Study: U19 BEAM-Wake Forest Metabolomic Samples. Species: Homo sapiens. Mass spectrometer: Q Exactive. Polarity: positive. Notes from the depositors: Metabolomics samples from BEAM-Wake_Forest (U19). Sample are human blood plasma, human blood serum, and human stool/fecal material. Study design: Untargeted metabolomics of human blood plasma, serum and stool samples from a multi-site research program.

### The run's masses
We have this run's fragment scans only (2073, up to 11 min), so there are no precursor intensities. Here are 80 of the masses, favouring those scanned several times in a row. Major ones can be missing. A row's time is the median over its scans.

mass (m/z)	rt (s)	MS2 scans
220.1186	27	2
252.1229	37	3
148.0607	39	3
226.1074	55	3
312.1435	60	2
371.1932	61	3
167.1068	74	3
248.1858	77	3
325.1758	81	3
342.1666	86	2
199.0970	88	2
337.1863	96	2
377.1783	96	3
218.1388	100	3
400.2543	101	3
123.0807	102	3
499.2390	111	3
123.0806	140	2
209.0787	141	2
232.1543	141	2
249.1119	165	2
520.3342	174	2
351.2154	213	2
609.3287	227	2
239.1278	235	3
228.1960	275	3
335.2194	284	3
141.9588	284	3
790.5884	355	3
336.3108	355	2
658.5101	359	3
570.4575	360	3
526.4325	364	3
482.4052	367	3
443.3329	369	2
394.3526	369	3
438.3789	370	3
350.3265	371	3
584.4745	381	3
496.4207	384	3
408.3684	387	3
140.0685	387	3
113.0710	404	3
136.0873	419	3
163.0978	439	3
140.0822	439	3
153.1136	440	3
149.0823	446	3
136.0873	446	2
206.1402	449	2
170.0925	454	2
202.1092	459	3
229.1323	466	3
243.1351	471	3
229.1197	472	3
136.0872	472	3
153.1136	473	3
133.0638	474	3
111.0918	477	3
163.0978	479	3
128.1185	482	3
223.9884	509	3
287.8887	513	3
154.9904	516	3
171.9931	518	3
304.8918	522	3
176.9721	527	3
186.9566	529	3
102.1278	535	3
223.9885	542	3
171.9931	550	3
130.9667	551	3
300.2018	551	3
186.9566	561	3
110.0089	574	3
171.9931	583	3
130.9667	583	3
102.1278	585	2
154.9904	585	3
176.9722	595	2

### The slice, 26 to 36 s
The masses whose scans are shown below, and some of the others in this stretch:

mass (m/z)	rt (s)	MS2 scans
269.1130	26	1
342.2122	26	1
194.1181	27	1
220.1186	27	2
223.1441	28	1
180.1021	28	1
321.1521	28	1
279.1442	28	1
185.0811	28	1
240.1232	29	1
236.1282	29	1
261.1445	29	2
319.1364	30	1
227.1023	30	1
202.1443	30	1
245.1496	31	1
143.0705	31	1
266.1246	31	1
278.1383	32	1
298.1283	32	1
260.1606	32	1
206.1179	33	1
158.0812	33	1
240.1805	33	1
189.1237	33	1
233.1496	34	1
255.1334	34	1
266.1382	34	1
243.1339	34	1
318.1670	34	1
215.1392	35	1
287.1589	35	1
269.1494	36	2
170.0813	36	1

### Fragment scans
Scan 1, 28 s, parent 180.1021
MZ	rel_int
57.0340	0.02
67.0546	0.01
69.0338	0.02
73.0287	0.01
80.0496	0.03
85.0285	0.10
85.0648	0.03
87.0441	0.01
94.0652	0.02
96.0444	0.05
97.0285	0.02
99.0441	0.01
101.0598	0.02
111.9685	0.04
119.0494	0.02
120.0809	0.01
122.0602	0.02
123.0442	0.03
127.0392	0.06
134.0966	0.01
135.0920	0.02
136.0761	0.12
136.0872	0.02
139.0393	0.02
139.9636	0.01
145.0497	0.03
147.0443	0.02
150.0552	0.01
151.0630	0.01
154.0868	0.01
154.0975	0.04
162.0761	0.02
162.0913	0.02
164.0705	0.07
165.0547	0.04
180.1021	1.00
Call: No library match. Formula candidates: C10H14NO2+ 0.77. Top candidate: [M+H]+ of C10H13NO2. Under C10H14NO2+: peaks explained: 164.0705 C9H10NO2+, 162.0913 C10H12NO+, 154.0868 C8H12NO2+, 150.0552 C8H8NO2+, 136.0761 C8H10NO+, 134.0966 C9H12N+, 123.0442 C7H7O2+, 122.0602 C7H8NO+, 120.0809 C8H10N+, 119.0494 C8H7O+, 101.0598 C5H9O2+, 99.0441 C5H7O2+, 97.0285 C5H5O2+, 96.0444 C5H6NO+, 94.0652 C6H8N+, 87.0441 C4H7O2+, 85.0648 C5H9O+, 85.0285 C4H5O2+, 80.0496 C5H6N+, 73.0287 C3H5O2+, 69.0338 C4H5O+, 67.0546 C5H7+, 57.0340 C3H5O+. Mass differences fit H2O to 162.0913, CH2O2 to 134.0966, C2H4O2 to 120.0809.

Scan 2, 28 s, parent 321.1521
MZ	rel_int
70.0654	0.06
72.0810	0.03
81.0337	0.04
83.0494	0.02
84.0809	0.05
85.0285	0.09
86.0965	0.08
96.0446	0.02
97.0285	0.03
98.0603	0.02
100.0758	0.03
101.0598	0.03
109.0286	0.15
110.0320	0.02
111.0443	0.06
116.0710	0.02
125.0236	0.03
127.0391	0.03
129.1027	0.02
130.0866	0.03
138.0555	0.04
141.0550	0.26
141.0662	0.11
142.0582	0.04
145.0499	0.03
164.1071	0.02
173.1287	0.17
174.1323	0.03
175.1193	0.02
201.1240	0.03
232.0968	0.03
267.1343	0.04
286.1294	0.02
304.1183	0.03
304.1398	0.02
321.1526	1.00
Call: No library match. No formula scored well. By mass alone: 173.1287 C8H17N2O2+, 164.1071 C10H14NO+, 141.0662 C6H9N2O2+, 141.0550 C7H9O3+, 138.0555 C7H8NO2+, 130.0866 C6H12NO2+, 129.1027 C6H13N2O+, 127.0391 C6H7O3+, 125.0236 C6H5O3+, 116.0710 C5H10NO2+, 111.0443 C6H7O2+, 109.0286 C6H5O2+, 101.0598 C5H9O2+, 100.0758 C5H10NO+, 98.0603 C5H8NO+, 97.0285 C5H5O2+, 96.0446 C5H6NO+, 86.0965 C5H12N+, 85.0285 C4H5O2+, 84.0809 C5H10N+, 83.0494 C5H7O+, 81.0337 C5H5O+, 72.0810 C4H10N+, 70.0654 C4H8N+.

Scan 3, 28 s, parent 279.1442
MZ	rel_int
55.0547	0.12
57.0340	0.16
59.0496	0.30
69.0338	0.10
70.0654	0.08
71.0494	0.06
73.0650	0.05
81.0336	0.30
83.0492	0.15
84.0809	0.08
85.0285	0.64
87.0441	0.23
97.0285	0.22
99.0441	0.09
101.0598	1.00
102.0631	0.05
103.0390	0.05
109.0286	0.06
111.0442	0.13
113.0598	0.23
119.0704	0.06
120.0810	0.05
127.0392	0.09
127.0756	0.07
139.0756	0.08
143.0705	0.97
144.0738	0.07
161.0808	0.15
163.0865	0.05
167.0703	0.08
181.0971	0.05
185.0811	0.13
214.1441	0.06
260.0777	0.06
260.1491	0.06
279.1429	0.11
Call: Tentative composition C12H23O7+. This ion alone may not settle the call.
Peak formulas, by exact mass:
m/z 279.1429 C12H23O7+ precursor
m/z 185.0811 C9H13O4+
m/z 167.0703 C9H11O3+
m/z 161.0808 C7H13O4+
m/z 143.0705 C7H11O3+
m/z 139.0756 C8H11O2+
m/z 127.0756 C7H11O2+
m/z 127.0392 C6H7O3+
m/z 119.0704 C5H11O3+
m/z 113.0598 C6H9O2+
m/z 111.0442 C6H7O2+
m/z 109.0286 C6H5O2+
m/z 103.0390 C4H7O3+
m/z 101.0598 C5H9O2+
m/z 99.0441 C5H7O2+
m/z 97.0285 C5H5O2+
m/z 87.0441 C4H7O2+
m/z 85.0285 C4H5O2+
m/z 83.0492 C5H7O+
m/z 81.0336 C5H5O+
m/z 73.0650 C4H9O+
m/z 71.0494 C4H7O+
m/z 69.0338 C4H5O+
m/z 59.0496 C3H7O+
m/z 57.0340 C3H5O+
m/z 55.0547 C4H7+

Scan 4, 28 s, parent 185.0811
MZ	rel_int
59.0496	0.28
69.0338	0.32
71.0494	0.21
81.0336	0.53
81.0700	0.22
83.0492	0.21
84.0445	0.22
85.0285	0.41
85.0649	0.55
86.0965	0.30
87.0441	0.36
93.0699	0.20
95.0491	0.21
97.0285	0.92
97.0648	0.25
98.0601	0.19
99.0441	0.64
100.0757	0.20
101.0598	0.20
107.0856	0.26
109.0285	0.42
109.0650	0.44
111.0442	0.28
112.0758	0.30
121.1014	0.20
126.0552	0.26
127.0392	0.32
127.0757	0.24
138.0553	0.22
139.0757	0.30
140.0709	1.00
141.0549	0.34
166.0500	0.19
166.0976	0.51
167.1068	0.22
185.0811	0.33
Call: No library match. No formula scored well. Mass differences fit CH2O2 to 139.0757. By mass alone: 141.0549 C7H9O3+, 140.0709 C7H10NO2+, 139.0757 C8H11O2+, 138.0553 C7H8NO2+, 127.0757 C7H11O2+, 127.0392 C6H7O3+, 126.0552 C6H8NO2+, 112.0758 C6H10NO+, 111.0442 C6H7O2+, 109.0650 C7H9O+, 109.0285 C6H5O2+, 107.0856 C8H11+, 101.0598 C5H9O2+, 99.0441 C5H7O2+, 97.0648 C6H9O+, 97.0285 C5H5O2+, 95.0491 C6H7O+, 93.0699 C7H9+, 87.0441 C4H7O2+, 85.0649 C5H9O+, 85.0285 C4H5O2+, 83.0492 C5H7O+, 81.0700 C6H9+, 81.0336 C5H5O+, 71.0494 C4H7O+, 69.0338 C4H5O+, 59.0496 C3H7O+.

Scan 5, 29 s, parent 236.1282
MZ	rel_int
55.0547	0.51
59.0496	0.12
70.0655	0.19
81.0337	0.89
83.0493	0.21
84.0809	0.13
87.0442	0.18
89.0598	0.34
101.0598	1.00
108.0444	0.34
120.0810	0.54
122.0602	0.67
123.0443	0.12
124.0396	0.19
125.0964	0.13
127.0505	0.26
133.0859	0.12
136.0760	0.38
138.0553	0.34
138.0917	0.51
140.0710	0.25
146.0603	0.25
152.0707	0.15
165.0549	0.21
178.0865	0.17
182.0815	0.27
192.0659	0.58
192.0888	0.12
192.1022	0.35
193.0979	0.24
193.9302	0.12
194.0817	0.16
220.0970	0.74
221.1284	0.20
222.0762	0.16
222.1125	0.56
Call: Composition C13H18NO3+; not identified further.
Peak formulas, by exact mass:
m/z 222.1125 C12H16NO3+ (CH2 lost)
m/z 220.0970 C12H14NO3+ (CH4 lost)
m/z 194.0817 C10H12NO3+ (C3H6 lost)
m/z 192.1022 C11H14NO2+ (C2H4O lost)
m/z 192.0659 C10H10NO3+ (C3H8 lost)
m/z 182.0815 C9H12NO3+ (C4H6 lost)
m/z 178.0865 C10H12NO2+ (C3H6O lost)
m/z 165.0549 C9H9O3+ (C4H9N lost)
m/z 152.0707 C8H10NO2+ (C5H8O lost)
m/z 146.0603 C9H8NO+ (C4H10O2 lost)
m/z 140.0710 C7H10NO2+ (C6H8O lost)
m/z 138.0917 C8H12NO+ (C5H6O2 lost)
m/z 138.0553 C7H8NO2+ (C6H10O lost)
m/z 136.0760 C8H10NO+
m/z 125.0964 C8H13O+
m/z 124.0396 C6H6NO2+
m/z 123.0443 C7H7O2+
m/z 122.0602 C7H8NO+
m/z 120.0810 C8H10N+
m/z 108.0444 C6H6NO+
m/z 101.0598 C5H9O2+
m/z 87.0442 C4H7O2+
m/z 84.0809 C5H10N+
m/z 83.0493 C5H7O+
m/z 81.0337 C5H5O+
m/z 70.0655 C4H8N+
m/z 59.0496 C3H7O+
m/z 55.0547 C4H7+

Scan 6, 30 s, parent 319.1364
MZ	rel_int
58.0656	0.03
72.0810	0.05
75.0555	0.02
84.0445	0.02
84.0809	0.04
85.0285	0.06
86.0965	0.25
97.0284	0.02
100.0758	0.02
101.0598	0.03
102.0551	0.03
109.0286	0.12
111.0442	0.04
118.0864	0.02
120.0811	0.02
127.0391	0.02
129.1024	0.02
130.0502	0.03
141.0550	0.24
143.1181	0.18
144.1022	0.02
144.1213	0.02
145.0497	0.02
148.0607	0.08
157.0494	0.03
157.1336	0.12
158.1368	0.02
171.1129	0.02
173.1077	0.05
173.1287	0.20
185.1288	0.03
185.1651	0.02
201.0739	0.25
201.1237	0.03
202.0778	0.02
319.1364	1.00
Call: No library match. No formula scored well. By mass alone: 173.1287 C8H17N2O2+, 171.1129 C8H15N2O2+, 157.1336 C8H17N2O+, 148.0607 C5H10NO4+, 144.1022 C7H14NO2+, 143.1181 C7H15N2O+, 141.0550 C7H9O3+, 130.0502 C5H8NO3+, 129.1024 C6H13N2O+, 127.0391 C6H7O3+, 120.0811 C8H10N+, 118.0864 C5H12NO2+, 111.0442 C6H7O2+, 109.0286 C6H5O2+, 102.0551 C4H8NO2+, 101.0598 C5H9O2+, 100.0758 C5H10NO+, 97.0284 C5H5O2+, 86.0965 C5H12N+, 85.0285 C4H5O2+, 84.0809 C5H10N+, 84.0445 C4H6NO+, 75.0555 C2H7N2O+, 72.0810 C4H10N+, 58.0656 C3H8N+.

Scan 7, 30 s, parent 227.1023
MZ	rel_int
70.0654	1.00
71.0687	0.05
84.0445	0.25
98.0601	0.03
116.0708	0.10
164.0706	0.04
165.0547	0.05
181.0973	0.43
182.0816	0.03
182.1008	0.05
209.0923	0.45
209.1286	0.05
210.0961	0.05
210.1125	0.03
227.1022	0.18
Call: Likely Cyclo(Pro-Glu), O=C(O)CCC1NC(=O)C2CCCN2C1=O or a close isomer (C10H14N2O4, [M+H]+).
Peak formulas, by exact mass:
m/z 227.1022 C10H15N2O4+ precursor
m/z 209.0923 C10H13N2O3+ (H2O lost)
m/z 181.0973 C9H13N2O2+ (CH2O2 lost)
m/z 165.0547 C9H9O3+ (CH6N2O lost)
m/z 116.0708 C5H10NO2+
m/z 84.0445 C4H6NO+
m/z 70.0654 C4H8N+

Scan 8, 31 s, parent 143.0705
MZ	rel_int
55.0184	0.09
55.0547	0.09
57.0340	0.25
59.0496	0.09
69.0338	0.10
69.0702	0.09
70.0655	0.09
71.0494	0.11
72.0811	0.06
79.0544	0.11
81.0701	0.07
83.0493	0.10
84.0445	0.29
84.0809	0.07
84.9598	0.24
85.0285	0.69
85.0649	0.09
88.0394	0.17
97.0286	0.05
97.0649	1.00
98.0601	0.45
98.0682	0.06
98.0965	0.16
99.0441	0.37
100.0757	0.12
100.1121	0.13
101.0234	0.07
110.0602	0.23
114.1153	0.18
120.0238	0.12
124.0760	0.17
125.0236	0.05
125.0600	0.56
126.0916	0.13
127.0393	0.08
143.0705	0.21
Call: Composition C7H11O3+; not identified further.
Ranked candidates for C7H10O3 [M+H]+:
5-(2-oxopropyl)oxolan-2-one, CC(=O)CC1CCC(=O)O1, p=0.11
other, p=0.89
Peak formulas, by exact mass:
m/z 143.0705 C7H11O3+ precursor
m/z 127.0393 C6H7O3+ (CH4 lost)
m/z 125.0600 C7H9O2+ (H2O lost)
m/z 101.0234 C4H5O3+ (C3H6 lost)
m/z 99.0441 C5H7O2+ (C2H4O lost)
m/z 97.0649 C6H9O+ (CH2O2 lost)
m/z 97.0286 C5H5O2+ (C2H6O lost)
m/z 85.0649 C5H9O+ (C2H2O2 lost)
m/z 85.0285 C4H5O2+ (C3H6O lost)
m/z 83.0493 C5H7O+ (C2H4O2 lost)
m/z 81.0701 C6H9+ (CH2O3 lost)
m/z 79.0544 C6H7+ (CH2O2 + H2O lost)
m/z 71.0494 C4H7O+ (C3H4O2 lost)
m/z 69.0702 C5H9+ (C2H2O3 lost)
m/z 69.0338 C4H5O+ (C3H6O2 lost)
m/z 59.0496 C3H7O+ (C4H4O2 lost)
m/z 57.0340 C3H5O+ (C4H6O2 lost)
m/z 55.0547 C4H7+ (C3H4O3 lost)
m/z 55.0184 C3H3O+ (C4H8O2 lost)

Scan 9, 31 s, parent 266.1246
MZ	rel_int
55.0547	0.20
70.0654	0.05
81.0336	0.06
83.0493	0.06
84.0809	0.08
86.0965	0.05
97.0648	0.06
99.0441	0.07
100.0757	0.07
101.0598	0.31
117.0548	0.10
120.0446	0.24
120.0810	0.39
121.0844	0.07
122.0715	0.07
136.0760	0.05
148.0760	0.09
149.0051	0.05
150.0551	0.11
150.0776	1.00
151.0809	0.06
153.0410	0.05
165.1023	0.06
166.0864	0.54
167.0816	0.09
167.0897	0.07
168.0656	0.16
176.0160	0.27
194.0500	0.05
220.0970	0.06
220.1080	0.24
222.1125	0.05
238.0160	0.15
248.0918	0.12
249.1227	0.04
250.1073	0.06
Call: Ion C11H16N5O3+, likely [M+H]+ of C11H15N5O3; structure open.
Ranked candidates for C11H15N5O3 [M+H]+:
N6-Methyl-deoxyadenosine, CNc1ncnc2c1ncn2C1CC(O)C(CO)O1, p=0.14
other, p=0.86
Peak formulas, by exact mass:
m/z 168.0656 C8H10NO3+ (C3H6N4 lost)
m/z 167.0816 C8H11N2O2+ (C3H5N3O lost)
m/z 166.0864 C9H12NO2+
m/z 165.1023 C9H13N2O+
m/z 153.0410 C5H5N4O2+
m/z 150.0776 C6H8N5+
m/z 150.0551 C8H8NO2+
m/z 148.0760 C9H10NO+
m/z 136.0760 C8H10NO+
m/z 122.0715 C6H8N3+
m/z 120.0810 C8H10N+
m/z 120.0446 C7H6NO+
m/z 117.0548 C5H9O3+
m/z 101.0598 C5H9O2+
m/z 100.0757 C5H10NO+
m/z 99.0441 C5H7O2+
m/z 97.0648 C6H9O+
m/z 86.0965 C5H12N+
m/z 84.0809 C5H10N+
m/z 83.0493 C5H7O+
m/z 81.0336 C5H5O+
m/z 70.0654 C4H8N+
m/z 55.0547 C4H7+

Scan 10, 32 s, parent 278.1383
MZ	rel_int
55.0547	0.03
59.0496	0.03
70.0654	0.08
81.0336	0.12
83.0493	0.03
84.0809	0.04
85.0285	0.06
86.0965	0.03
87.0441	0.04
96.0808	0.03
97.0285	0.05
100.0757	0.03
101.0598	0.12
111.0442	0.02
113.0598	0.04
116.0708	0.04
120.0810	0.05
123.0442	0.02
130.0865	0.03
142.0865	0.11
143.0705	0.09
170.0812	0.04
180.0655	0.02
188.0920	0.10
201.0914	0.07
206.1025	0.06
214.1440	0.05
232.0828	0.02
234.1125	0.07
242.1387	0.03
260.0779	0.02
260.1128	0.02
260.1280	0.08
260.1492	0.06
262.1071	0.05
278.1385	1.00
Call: Ion C15H20NO4+, likely [M+H]+ of C15H19NO4; structure open.
Peak formulas, by exact mass:
m/z 278.1385 C15H20NO4+ precursor
m/z 262.1071 C14H16NO4+ (CH4 lost)
m/z 260.1280 C15H18NO3+ (H2O lost)
m/z 234.1125 C13H16NO3+ (C2H4O lost)
m/z 201.0914 C13H13O2+ (C2H7NO2 lost)
m/z 188.0920 C8H14NO4+ (C7H6 lost)
m/z 180.0655 C9H10NO3+ (C6H10O lost)
m/z 170.0812 C8H12NO3+
m/z 143.0705 C7H11O3+
m/z 142.0865 C7H12NO2+
m/z 130.0865 C6H12NO2+
m/z 123.0442 C7H7O2+
m/z 120.0810 C8H10N+
m/z 116.0708 C5H10NO2+
m/z 113.0598 C6H9O2+
m/z 111.0442 C6H7O2+
m/z 101.0598 C5H9O2+
m/z 100.0757 C5H10NO+
m/z 97.0285 C5H5O2+
m/z 96.0808 C6H10N+
m/z 87.0441 C4H7O2+
m/z 86.0965 C5H12N+
m/z 85.0285 C4H5O2+
m/z 84.0809 C5H10N+
m/z 83.0493 C5H7O+
m/z 81.0336 C5H5O+
m/z 70.0654 C4H8N+
m/z 59.0496 C3H7O+
m/z 55.0547 C4H7+

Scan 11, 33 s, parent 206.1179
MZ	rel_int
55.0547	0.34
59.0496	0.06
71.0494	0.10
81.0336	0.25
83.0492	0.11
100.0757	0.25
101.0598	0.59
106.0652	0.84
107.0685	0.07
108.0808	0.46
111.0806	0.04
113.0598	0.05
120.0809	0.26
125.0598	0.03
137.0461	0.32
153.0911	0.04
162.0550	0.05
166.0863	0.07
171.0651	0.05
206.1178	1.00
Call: Tentative composition C12H16NO2+.
Peak formulas, by exact mass:
m/z 206.1178 C12H16NO2+ precursor
m/z 166.0863 C9H12NO2+ (C3H4 lost)
m/z 162.0550 C9H8NO2+ (C3H8 lost)
m/z 153.0911 C9H13O2+ (C3H3N lost)
m/z 120.0809 C8H10N+ (C4H6O2 lost)
m/z 113.0598 C6H9O2+ (C6H7N lost)
m/z 111.0806 C7H11O+ (C5H5NO lost)
m/z 108.0808 C7H10N+ (C5H6O2 lost)
m/z 106.0652 C7H8N+
m/z 101.0598 C5H9O2+
m/z 100.0757 C5H10NO+
m/z 83.0492 C5H7O+
m/z 81.0336 C5H5O+
m/z 71.0494 C4H7O+
m/z 59.0496 C3H7O+
m/z 55.0547 C4H7+

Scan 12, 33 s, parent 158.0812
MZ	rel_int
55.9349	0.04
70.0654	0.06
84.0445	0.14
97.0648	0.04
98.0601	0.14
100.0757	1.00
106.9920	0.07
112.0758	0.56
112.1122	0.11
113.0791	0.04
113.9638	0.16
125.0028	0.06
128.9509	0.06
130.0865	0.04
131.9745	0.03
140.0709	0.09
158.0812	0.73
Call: Ion C7H12NO3+, likely [M+H]+ of C7H11NO3; structure open.
Ranked candidates for C7H11NO3 [M+H]+:
1-ethyl-5-oxopyrrolidine-2-carboxylic acid, CCN1C(=O)CCC1C(=O)O, p=0.16
N-acetylproline, CC(=O)N1CCCC1C(=O)O, p=0.03
other, p=0.81
Peak formulas, by exact mass:
m/z 158.0812 C7H12NO3+ precursor
m/z 140.0709 C7H10NO2+ (H2O lost)
m/z 112.0758 C6H10NO+ (CH2O2 lost)
m/z 100.0757 C5H10NO+ (C2H2O2 lost)
m/z 98.0601 C5H8NO+ (C2H4O2 lost)
m/z 84.0445 C4H6NO+ (C3H6O2 lost)
m/z 70.0654 C4H8N+ (C3H4O3 lost)

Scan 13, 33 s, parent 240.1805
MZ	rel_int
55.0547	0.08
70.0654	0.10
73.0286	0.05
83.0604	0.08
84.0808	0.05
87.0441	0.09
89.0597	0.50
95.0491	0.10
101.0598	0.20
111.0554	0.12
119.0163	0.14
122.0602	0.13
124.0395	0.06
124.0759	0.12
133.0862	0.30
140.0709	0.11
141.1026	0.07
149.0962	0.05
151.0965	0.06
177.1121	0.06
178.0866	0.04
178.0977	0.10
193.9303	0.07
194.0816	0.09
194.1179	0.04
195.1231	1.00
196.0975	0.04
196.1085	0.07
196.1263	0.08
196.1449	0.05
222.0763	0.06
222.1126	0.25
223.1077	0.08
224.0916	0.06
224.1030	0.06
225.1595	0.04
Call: Tentative composition C10H26NO5+.
Ranked candidates for C10H22O5 [M+NH4]+:
3,6,9,12-Tetraoxatetradecan-1-ol, CCOCCOCCOCCOCCO, p=0.11
other, p=0.89
Peak formulas, by exact mass:
m/z 195.1231 C8H19O5+ (C2H7N lost)
m/z 177.1121 C8H17O4+
m/z 151.0965 C6H15O4+ (C4H11NO lost)
m/z 101.0598 C5H9O2+
m/z 95.0491 C6H7O+
m/z 89.0597 C4H9O2+
m/z 87.0441 C4H7O2+
m/z 73.0286 C3H5O2+
m/z 55.0547 C4H7+

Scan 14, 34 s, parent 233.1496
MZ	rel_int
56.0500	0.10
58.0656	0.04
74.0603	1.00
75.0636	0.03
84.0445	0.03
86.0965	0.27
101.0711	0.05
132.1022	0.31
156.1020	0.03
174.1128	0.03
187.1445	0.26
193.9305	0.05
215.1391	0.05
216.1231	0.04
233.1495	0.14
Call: Ion C10H21N2O4+, likely [M+H]+ of C10H20N2O4; structure open. Class: Carboxylic acids and derivatives.
Peak formulas, by exact mass:
m/z 233.1495 C10H21N2O4+ precursor
m/z 216.1231 C10H18NO4+ (NH3 lost)
m/z 215.1391 C10H19N2O3+ (H2O lost)
m/z 187.1445 C9H19N2O2+ (CH2O2 lost)
m/z 132.1022 C6H14NO2+
m/z 101.0711 C4H9N2O+
m/z 86.0965 C5H12N+
m/z 74.0603 C3H8NO+
m/z 56.0500 C3H6N+

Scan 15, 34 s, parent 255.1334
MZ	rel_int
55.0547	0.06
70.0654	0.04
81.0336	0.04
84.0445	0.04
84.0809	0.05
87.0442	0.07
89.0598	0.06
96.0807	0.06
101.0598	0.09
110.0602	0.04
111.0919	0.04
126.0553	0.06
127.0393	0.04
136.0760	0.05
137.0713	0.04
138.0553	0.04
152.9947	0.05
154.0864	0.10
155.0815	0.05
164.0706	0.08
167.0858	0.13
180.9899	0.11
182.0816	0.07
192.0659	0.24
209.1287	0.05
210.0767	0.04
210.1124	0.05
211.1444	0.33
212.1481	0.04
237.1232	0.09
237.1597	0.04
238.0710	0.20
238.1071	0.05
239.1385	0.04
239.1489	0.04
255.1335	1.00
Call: Ion C12H19N2O4+, likely [M+H]+ of C12H18N2O4; structure open. This scan alone may not settle the call.
Peak formulas, by exact mass:
m/z 255.1335 C12H19N2O4+ precursor
m/z 238.1071 C12H16NO4+ (NH3 lost)
m/z 237.1232 C12H17N2O3+ (H2O lost)
m/z 211.1444 C11H19N2O2+ (CO2 lost)
m/z 210.1124 C11H16NO3+ (CH3NO lost)
m/z 210.0767 C10H12NO4+ (C2H7N lost)
m/z 209.1287 C11H17N2O2+ (CH2O2 lost)
m/z 192.0659 C10H10NO3+
m/z 182.0816 C9H12NO3+ (C3H7NO lost)
m/z 164.0706 C9H10NO2+ (C3H9NO2 lost)
m/z 155.0815 C7H11N2O2+
m/z 154.0864 C8H12NO2+
m/z 138.0553 C7H8NO2+
m/z 137.0713 C7H9N2O+
m/z 136.0760 C8H10NO+
m/z 127.0393 C6H7O3+
m/z 126.0553 C6H8NO2+
m/z 111.0919 C6H11N2+
m/z 110.0602 C6H8NO+
m/z 101.0598 C5H9O2+
m/z 96.0807 C6H10N+
m/z 89.0598 C4H9O2+
m/z 87.0442 C4H7O2+
m/z 84.0809 C5H10N+
m/z 84.0445 C4H6NO+
m/z 81.0336 C5H5O+
m/z 70.0654 C4H8N+
m/z 55.0547 C4H7+

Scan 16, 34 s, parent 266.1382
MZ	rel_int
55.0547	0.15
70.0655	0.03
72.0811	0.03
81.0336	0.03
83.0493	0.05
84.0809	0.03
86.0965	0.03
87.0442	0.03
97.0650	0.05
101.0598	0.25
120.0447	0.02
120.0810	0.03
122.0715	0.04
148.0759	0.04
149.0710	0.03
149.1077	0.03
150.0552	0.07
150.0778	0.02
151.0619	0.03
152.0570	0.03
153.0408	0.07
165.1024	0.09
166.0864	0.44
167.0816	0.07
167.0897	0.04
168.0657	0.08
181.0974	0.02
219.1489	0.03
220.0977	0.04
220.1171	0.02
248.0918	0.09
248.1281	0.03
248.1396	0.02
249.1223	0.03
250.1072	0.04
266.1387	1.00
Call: Tentative composition C14H20NO4+.
Peak formulas, by exact mass:
m/z 266.1387 C14H20NO4+ precursor
m/z 250.1072 C13H16NO4+ (CH4 lost)
m/z 248.1281 C14H18NO3+ (H2O lost)
m/z 220.0977 C12H14NO3+ (C2H6O lost)
m/z 168.0657 C8H10NO3+ (C6H10O lost)
m/z 166.0864 C9H12NO2+
m/z 150.0552 C8H8NO2+
m/z 148.0759 C9H10NO+
m/z 120.0810 C8H10N+
m/z 120.0447 C7H6NO+
m/z 101.0598 C5H9O2+
m/z 97.0650 C6H9O+
m/z 87.0442 C4H7O2+
m/z 86.0965 C5H12N+
m/z 84.0809 C5H10N+
m/z 83.0493 C5H7O+
m/z 81.0336 C5H5O+
m/z 72.0811 C4H10N+
m/z 70.0655 C4H8N+
m/z 55.0547 C4H7+

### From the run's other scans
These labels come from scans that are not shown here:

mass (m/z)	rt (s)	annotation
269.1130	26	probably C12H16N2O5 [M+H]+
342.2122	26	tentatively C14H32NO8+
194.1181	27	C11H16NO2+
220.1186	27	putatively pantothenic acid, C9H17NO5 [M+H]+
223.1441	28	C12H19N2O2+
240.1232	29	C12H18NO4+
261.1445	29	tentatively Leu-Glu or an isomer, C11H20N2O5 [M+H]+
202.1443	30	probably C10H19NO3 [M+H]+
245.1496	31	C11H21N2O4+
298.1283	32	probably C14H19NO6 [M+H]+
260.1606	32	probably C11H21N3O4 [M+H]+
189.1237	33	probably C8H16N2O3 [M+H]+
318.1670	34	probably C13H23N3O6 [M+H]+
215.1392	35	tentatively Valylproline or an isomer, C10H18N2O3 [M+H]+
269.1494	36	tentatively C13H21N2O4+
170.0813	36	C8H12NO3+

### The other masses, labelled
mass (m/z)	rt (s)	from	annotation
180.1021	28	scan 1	unknown
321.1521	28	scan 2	unknown
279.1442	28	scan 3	tentatively C12H23O7+
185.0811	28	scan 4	unknown
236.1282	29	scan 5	C13H18NO3+
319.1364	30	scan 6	unknown
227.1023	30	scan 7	likely Cyclo(Pro-Glu) or an isomer, C10H14N2O4 [M+H]+
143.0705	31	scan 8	C7H11O3+
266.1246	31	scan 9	probably C11H15N5O3 [M+H]+
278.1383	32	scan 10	probably C15H19NO4 [M+H]+
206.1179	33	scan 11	tentatively C12H16NO2+
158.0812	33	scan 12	probably C7H11NO3 [M+H]+
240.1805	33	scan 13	tentatively C10H26NO5+
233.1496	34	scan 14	probably C10H20N2O4 [M+H]+
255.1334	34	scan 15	probably C12H18N2O4 [M+H]+
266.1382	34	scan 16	tentatively C14H20NO4+
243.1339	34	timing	probably [M+H-NH3]+ of the molecule that gives 260.1606 (C11H21N3O4)
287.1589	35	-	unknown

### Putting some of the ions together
- At 32 s, 2 masses probably come from one molecule, C11H21N3O4: 260.1606 [M+H]+ and 243.1339 [M+H-NH3]+.